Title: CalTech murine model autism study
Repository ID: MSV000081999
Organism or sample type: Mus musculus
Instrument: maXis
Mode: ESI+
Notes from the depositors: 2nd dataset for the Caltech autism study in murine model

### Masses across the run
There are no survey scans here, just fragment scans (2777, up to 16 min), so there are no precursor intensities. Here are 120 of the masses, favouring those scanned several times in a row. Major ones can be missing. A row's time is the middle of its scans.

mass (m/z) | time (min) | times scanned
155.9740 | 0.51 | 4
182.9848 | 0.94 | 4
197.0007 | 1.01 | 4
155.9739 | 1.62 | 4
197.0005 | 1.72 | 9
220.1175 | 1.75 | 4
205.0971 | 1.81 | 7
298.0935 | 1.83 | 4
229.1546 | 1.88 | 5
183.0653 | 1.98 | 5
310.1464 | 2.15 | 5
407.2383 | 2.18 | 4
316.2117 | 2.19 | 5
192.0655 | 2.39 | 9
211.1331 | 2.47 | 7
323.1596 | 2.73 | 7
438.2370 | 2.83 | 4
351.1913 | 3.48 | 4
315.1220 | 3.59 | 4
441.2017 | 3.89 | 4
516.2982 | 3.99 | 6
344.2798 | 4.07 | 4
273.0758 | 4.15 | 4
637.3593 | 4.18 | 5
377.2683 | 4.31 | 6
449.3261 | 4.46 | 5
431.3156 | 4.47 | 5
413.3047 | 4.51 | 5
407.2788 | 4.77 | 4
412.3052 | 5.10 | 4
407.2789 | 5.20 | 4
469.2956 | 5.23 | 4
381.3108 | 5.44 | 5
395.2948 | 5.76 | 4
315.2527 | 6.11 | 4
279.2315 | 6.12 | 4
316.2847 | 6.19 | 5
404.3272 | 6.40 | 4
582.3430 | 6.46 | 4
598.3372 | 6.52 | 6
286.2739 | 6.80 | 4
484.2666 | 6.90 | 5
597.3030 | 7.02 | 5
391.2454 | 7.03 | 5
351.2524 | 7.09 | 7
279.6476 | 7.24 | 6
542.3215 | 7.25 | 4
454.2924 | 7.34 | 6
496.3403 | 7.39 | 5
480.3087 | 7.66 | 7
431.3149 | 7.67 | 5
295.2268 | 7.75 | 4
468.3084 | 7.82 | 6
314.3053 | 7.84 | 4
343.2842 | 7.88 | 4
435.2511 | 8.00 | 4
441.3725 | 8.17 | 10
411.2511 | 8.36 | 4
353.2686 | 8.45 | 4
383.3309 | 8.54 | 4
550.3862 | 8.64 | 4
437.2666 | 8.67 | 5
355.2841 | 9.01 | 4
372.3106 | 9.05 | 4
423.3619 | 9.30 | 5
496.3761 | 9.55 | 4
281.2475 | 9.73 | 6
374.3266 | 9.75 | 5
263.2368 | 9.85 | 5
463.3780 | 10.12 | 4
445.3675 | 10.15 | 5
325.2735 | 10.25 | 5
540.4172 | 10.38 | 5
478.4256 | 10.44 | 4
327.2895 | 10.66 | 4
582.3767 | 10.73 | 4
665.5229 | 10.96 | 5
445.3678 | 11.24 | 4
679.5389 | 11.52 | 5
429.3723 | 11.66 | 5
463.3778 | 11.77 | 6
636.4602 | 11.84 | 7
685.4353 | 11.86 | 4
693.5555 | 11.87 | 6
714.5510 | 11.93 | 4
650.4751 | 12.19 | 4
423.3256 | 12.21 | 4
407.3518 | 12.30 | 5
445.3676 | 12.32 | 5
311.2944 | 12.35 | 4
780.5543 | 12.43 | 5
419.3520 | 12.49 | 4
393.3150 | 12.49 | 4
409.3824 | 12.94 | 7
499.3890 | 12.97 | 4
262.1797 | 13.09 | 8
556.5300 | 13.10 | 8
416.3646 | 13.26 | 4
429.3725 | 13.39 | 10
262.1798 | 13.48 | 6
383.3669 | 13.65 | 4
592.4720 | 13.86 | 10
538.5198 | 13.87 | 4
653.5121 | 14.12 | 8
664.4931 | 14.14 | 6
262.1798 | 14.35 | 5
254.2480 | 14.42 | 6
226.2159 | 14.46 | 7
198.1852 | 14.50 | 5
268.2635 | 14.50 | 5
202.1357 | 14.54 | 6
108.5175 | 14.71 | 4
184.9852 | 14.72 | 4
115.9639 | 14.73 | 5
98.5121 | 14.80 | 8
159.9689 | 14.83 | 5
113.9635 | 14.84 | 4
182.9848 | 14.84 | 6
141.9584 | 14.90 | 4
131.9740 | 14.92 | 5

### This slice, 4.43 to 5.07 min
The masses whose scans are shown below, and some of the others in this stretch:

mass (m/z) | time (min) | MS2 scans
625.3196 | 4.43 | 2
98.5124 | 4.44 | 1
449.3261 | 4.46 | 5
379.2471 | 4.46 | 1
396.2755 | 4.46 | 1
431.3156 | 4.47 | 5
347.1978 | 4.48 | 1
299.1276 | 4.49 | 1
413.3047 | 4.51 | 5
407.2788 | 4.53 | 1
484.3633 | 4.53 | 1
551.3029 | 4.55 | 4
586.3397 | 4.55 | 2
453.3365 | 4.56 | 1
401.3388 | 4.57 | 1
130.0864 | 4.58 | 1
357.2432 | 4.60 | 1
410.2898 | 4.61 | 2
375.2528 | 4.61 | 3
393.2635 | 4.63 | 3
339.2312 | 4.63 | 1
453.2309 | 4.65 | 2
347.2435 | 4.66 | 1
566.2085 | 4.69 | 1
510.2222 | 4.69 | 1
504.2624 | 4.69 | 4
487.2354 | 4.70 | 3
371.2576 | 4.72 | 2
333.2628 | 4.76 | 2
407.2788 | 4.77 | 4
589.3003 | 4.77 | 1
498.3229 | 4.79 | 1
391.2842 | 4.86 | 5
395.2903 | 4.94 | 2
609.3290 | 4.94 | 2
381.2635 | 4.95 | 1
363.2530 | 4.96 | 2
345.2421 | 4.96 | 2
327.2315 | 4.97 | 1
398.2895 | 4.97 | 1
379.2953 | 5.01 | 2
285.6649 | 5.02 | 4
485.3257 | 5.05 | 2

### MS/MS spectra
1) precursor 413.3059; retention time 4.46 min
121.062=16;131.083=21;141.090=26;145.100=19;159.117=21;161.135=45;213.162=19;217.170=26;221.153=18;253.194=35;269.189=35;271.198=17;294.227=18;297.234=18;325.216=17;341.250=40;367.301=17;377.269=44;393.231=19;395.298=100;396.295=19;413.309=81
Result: Precursor loses CH2O2 to 367.301. Fragments with one fitting formula: 159.117 C12H15+.

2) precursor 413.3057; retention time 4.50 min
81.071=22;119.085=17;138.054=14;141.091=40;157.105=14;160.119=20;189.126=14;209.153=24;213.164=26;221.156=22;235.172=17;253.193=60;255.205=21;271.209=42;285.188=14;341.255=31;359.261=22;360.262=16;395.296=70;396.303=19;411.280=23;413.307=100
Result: The ion is C27H41O3+. This scan alone may not settle the call.

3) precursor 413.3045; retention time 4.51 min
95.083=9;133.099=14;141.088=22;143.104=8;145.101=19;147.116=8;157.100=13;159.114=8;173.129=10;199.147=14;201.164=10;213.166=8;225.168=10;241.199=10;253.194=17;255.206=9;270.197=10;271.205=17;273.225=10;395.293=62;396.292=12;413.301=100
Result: Fragments with one fitting formula: 173.129 C8H17N2O2+, 145.101 C11H13+.

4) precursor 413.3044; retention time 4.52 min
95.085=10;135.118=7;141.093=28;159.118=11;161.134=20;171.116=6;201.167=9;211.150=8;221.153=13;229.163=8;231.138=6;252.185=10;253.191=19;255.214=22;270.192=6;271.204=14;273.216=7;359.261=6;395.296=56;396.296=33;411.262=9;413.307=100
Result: The ion is C27H41O3+.

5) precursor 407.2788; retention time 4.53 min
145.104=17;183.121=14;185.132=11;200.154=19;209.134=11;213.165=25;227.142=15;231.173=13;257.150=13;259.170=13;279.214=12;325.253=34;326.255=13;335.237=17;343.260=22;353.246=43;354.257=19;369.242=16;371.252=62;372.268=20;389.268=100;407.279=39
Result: The ion is C24H39O5+.

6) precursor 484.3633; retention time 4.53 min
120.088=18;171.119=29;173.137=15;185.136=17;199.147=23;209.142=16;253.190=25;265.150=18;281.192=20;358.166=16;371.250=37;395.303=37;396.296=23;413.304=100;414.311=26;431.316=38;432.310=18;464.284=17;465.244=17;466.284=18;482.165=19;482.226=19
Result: The ion is C27H50NO6+. Much of the strong signal is not assigned to this ion.

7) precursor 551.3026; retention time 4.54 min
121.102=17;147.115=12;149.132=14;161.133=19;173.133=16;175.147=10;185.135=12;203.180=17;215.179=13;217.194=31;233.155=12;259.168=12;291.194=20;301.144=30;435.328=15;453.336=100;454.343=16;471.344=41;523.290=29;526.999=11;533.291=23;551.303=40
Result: The ion is C30H47O7S+.
Peak formulas, by exact mass: m/z 149.132 C11H17+ | m/z 161.133 C12H17+ | m/z 173.133 C13H17+ | m/z 185.135 C11H21S+ | m/z 203.180 C15H23+ | m/z 215.179 C16H23+ | m/z 217.194 C16H25+ | m/z 291.194 C18H27O3+ | m/z 301.144 C18H21O4+ | m/z 435.328 C27H47O2S+ | m/z 453.336 C30H45O3+ loss of H2O4S | m/z 454.343 C30H46O3+• | m/z 551.303 precursor

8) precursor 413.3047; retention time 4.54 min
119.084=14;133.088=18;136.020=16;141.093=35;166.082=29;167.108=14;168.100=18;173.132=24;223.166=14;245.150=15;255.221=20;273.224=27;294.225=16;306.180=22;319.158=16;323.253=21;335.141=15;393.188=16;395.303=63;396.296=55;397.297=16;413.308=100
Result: Fragments with one fitting formula: 173.132 C13H17+.

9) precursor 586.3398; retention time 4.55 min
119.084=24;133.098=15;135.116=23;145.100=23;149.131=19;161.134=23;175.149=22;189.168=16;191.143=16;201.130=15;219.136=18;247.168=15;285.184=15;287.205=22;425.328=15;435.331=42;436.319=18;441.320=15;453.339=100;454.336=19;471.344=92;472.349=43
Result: Ion formula probably C30H52NO8S+.

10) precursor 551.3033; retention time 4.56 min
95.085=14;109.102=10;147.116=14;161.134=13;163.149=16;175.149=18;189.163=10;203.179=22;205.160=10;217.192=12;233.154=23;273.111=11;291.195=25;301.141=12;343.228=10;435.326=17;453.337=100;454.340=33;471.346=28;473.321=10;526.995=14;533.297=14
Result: The ion is C30H47O7S+.
Peak formulas, by exact mass: m/z 95.085 C7H11+ | m/z 109.102 C8H13+ | m/z 163.149 C12H19+ | m/z 175.149 C13H19+ | m/z 189.163 C14H21+ | m/z 203.179 C15H23+ | m/z 233.154 C15H21O2+ | m/z 273.111 C16H17O4+ | m/z 291.195 C18H27O3+ | m/z 453.337 C30H45O3+ loss of H2O4S | m/z 471.346 C30H47O4+ loss of SO3

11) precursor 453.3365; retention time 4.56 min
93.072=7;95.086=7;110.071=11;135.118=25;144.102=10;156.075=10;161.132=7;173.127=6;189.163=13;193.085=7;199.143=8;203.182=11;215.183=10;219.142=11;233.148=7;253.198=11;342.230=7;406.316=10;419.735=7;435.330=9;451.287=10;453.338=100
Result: Ion formula probably C30H45O3+.

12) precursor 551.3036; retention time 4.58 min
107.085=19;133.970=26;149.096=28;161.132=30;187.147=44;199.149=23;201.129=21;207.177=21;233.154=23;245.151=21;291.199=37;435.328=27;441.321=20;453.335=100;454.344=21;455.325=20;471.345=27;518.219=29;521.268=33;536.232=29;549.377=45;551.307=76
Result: Fragments with one fitting formula: 161.132 C12H17+, 149.096 C10H13O+, 107.085 C8H11+.

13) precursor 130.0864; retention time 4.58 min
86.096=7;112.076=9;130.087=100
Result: C6H12NO2+; most likely C6H11NO2 as [M+H]+. No structure assigned. This scan alone may not settle the call.
Peak formulas, by exact mass: m/z 86.096 C5H12N+ loss of CO2 | m/z 112.076 C6H10NO+ loss of H2O | m/z 130.087 precursor
Candidates for C6H11NO2 [M+H]+, with the chance of each: cyclopropyl(ethyl)carbamic acid, CCN(C(=O)O)C1CC1 (20%) | 4-propan-2-yl-1,3-oxazolidin-2-one, CC(C)C1COC(=O)N1 (3%) | other (77%)

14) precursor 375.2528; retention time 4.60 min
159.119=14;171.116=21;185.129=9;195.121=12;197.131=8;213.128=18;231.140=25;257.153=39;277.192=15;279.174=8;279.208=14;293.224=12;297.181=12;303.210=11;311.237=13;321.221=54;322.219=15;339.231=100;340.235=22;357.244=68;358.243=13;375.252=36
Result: The ion is C23H35O4+. This ion alone may not settle the call.
Peak formulas, by exact mass: m/z 171.116 C13H15+ | m/z 213.128 C15H17O+ | m/z 257.153 C17H21O2+ | m/z 279.174 C20H23O+ | m/z 303.210 C23H27+ | m/z 311.237 C22H31O+ loss of CH2O2 + H2O | m/z 321.221 C23H29O+ loss of 3 H2O | m/z 339.231 C23H31O2+ loss of 2 H2O | m/z 375.252 precursor

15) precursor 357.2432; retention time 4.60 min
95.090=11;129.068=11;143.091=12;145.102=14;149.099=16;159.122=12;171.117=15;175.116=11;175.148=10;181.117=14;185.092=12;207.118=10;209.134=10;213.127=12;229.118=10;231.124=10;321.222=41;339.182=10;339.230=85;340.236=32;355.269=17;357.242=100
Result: Ion formula probably C23H33O3+. This scan alone may not settle the call.

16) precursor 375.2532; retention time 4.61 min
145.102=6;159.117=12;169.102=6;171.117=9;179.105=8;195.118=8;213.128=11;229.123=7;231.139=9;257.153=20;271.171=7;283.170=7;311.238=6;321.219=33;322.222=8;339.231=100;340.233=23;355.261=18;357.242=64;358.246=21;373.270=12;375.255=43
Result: The ion is C23H35O4+.
Peak formulas, by exact mass: m/z 145.102 C11H13+ | m/z 159.117 C12H15+ | m/z 171.117 C13H15+ | m/z 213.128 C15H17O+ | m/z 229.123 C15H17O2+ | m/z 231.139 C15H19O2+ | m/z 257.153 C17H21O2+ | m/z 311.238 C22H31O+ loss of CH2O2 + H2O | m/z 339.231 C23H31O2+ loss of 2 H2O | m/z 357.242 C23H33O3+ loss of H2O | m/z 375.255 precursor
Candidates for C23H34O4 [M+H]+, with the chance of each: Digitoxigenin, CC12CCC(O)CC1CCC1C2CCC2(C)C(C3=CC(=O)OC3)CCC12O (5%) | CC12CCC(O)CC1CCC1C2CC(O)C2(C)C(C3=CC(=O)OC3)CCC12 (4%) | CC12CCC(O)CC1CCC1(O)C2CCC2(C)C(C3=CC(=O)OC3)CCC21 (4%) | CC(CC(=O)O)C1CCC2C3C(=O)CC4CC(=O)CCC4(C)C3CCC12C (4%) | Calcitroate, C=C1C(=CC=C2CCCC3(C)C2CCC3C(C)CC(=O)O)CC(O)CC1O (4%) | other (79%)

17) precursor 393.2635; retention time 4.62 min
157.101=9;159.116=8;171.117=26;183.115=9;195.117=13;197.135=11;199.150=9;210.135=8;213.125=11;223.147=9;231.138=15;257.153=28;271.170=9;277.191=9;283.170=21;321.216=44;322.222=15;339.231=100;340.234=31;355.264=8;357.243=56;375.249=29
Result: C23H37O5+; most likely C23H36O5 as [M+H]+. No structure assigned. Class: Steroids and steroid derivatives. This scan alone may not settle the call.
Peak formulas, by exact mass: m/z 157.101 C12H13+ | m/z 159.116 C12H15+ | m/z 171.117 C13H15+ | m/z 195.117 C15H15+ | m/z 231.138 C15H19O2+ | m/z 339.231 C23H31O2+ loss of 3 H2O | m/z 357.243 C23H33O3+ loss of 2 H2O
Candidates for C23H36O5 [M+H]+, with the chance of each: 20,22-dihydrodigoxigenin, CC12CCC(O)CC1CCC1C2CC(O)C2(C)C(C3COC(=O)C3)CCC12O (6%) | CC(CC(=O)O)C1CCC2C3C(=O)CC4CC(O)CCC4(C)C3CC(O)C12C (6%) | other (88%)

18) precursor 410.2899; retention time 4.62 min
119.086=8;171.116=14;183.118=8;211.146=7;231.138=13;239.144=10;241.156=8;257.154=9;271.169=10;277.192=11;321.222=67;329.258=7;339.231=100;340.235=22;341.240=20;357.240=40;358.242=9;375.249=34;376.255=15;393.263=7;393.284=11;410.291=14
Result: Comes out with scan 17, and the two masses fit one molecule, C23H36O5, as [M+H]+ there and [M+NH4]+ here. So this ion is probably C23H40NO5+.

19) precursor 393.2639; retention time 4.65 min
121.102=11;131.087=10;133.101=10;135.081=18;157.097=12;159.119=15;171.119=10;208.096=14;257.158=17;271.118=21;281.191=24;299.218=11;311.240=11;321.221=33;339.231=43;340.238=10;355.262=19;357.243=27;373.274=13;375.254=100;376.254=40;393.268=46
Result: C23H37O5+; most likely C23H36O5 as [M+H]+. No structure assigned. Class: Steroids and steroid derivatives.
Peak formulas, by exact mass: m/z 133.101 C10H13+ | m/z 135.081 C9H11O+ | m/z 321.221 C23H29O+ | m/z 339.231 C23H31O2+ loss of 3 H2O | m/z 357.243 C23H33O3+ loss of 2 H2O | m/z 375.254 C23H35O4+ loss of H2O | m/z 393.268 precursor

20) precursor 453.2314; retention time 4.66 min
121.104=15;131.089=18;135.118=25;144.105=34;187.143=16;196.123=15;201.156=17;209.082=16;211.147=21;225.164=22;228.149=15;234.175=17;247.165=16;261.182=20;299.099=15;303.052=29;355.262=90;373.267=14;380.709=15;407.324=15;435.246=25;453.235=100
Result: No annotation.

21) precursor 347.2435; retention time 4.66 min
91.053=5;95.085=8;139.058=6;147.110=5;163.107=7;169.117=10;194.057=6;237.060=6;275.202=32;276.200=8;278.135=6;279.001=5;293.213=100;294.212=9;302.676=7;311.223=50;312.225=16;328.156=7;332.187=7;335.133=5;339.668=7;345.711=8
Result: Ion formula probably C18H35O6+. This scan alone may not settle the call.

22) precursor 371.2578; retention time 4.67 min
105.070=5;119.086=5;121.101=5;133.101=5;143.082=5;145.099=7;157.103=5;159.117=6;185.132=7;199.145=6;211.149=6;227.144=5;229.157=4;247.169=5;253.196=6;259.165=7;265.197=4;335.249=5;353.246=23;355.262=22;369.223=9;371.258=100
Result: The ion is C24H35O3+.

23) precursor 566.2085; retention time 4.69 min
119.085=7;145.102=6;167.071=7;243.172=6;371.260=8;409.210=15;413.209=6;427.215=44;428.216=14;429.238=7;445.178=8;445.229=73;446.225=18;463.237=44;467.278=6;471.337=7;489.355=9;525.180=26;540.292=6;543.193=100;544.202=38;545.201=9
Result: Fragments with one fitting formula: 167.071 C9H11O3+, 145.102 C11H13+, 119.085 C9H11+.

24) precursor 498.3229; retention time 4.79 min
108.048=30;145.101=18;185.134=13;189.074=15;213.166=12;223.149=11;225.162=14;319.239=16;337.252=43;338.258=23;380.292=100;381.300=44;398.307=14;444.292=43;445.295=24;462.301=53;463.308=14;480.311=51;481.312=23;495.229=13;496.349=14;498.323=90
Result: Ion formula probably C27H48NO5S+. This scan alone may not settle the call.

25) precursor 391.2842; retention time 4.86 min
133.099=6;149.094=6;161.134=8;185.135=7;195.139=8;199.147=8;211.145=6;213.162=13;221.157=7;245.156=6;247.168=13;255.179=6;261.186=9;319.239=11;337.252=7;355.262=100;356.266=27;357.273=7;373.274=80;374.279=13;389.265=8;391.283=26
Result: The ion is C24H39O4+. This scan alone may not settle the call.
Peak formulas, by exact mass: m/z 195.139 C12H19O2+ | m/z 337.252 C24H33O+ loss of 3 H2O | m/z 355.262 C24H35O2+ loss of 2 H2O | m/z 373.274 C24H37O3+ loss of H2O | m/z 391.283 precursor

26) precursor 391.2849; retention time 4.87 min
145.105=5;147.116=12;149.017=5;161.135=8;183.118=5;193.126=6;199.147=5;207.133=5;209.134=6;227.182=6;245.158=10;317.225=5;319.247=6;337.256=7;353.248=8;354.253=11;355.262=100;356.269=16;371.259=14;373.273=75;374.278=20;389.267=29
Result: The ion is C24H39O4+. This scan alone may not settle the call.
Peak formulas, by exact mass: m/z 147.116 C11H15+ | m/z 355.262 C24H35O2+ loss of 2 H2O | m/z 373.273 C24H37O3+ loss of H2O

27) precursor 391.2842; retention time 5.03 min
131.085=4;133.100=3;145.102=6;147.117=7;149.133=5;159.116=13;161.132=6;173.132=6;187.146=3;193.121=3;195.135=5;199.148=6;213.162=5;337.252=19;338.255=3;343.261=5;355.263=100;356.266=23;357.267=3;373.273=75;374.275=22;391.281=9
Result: The ion is C24H39O4+. Class: Steroids and steroid derivatives.
Peak formulas, by exact mass: m/z 145.102 C11H13+ | m/z 147.117 C11H15+ | m/z 149.133 C11H17+ | m/z 159.116 C12H15+ | m/z 161.132 C12H17+ | m/z 173.132 C13H17+ | m/z 199.148 C15H19+ | m/z 337.252 C24H33O+ loss of 3 H2O | m/z 355.263 C24H35O2+ loss of 2 H2O | m/z 373.273 C24H37O3+ loss of H2O | m/z 391.281 precursor

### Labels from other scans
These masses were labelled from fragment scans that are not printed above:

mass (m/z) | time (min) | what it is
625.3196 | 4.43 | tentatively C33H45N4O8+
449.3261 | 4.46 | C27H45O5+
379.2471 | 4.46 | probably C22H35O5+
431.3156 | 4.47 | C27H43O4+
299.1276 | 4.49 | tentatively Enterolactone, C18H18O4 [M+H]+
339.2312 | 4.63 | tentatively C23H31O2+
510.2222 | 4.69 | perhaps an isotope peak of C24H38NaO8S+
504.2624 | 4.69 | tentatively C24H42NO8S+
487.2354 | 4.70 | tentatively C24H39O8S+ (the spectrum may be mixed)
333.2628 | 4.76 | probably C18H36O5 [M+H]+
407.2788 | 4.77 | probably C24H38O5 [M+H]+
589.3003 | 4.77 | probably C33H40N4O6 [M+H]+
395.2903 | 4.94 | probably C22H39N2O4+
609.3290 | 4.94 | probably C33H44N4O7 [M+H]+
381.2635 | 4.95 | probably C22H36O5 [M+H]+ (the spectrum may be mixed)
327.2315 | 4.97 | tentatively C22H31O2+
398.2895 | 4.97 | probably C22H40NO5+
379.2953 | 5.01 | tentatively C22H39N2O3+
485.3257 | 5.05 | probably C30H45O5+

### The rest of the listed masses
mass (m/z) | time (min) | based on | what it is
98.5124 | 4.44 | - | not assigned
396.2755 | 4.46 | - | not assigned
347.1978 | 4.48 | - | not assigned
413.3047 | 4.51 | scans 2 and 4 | probably C27H41O3+
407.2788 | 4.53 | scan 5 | probably C24H39O5+
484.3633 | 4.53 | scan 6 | probably C27H50NO6+ (the spectrum may be mixed)
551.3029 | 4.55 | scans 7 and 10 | C30H47O7S+
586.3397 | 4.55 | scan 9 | tentatively C30H52NO8S+
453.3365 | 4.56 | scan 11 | tentatively C30H45O3+
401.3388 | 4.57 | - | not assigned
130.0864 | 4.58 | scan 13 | probably C6H11NO2 [M+H]+
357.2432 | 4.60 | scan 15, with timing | probably [M+H-2H2O]+ of the molecule that gives 393.2635 (C23H36O5)
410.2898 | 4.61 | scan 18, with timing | probably [M+NH4]+ of the molecule that gives 393.2635 (C23H36O5)
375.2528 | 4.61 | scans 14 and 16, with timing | probably [M+H-H2O]+ of the molecule that gives 393.2635 (C23H36O5)
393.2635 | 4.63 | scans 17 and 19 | probably C23H36O5 [M+H]+
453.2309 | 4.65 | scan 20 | not assigned
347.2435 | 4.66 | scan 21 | tentatively C18H35O6+
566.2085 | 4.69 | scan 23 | not assigned
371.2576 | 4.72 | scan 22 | probably C24H35O3+
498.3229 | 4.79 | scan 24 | tentatively C27H48NO5S+
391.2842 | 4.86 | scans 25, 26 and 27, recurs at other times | probably C24H39O4+ (perhaps background, or a peak's tail)
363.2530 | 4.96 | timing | probably [M+H-H2O]+ of the molecule that gives 381.2635 (C22H36O5)
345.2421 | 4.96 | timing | probably [M+H-2H2O]+ of the molecule that gives 381.2635 (C22H36O5)
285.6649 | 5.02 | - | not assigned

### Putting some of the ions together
- At 4.63 min, 4 masses probably come from one molecule, C23H36O5: 393.2635 [M+H]+, 410.2898 [M+NH4]+, 375.2528 [M+H-H2O]+ and 357.2432 [M+H-2H2O]+.
- At 4.95 min, 3 masses probably come from one molecule, C22H36O5: 381.2635 [M+H]+, 363.2530 [M+H-H2O]+ and 345.2421 [M+H-2H2O]+.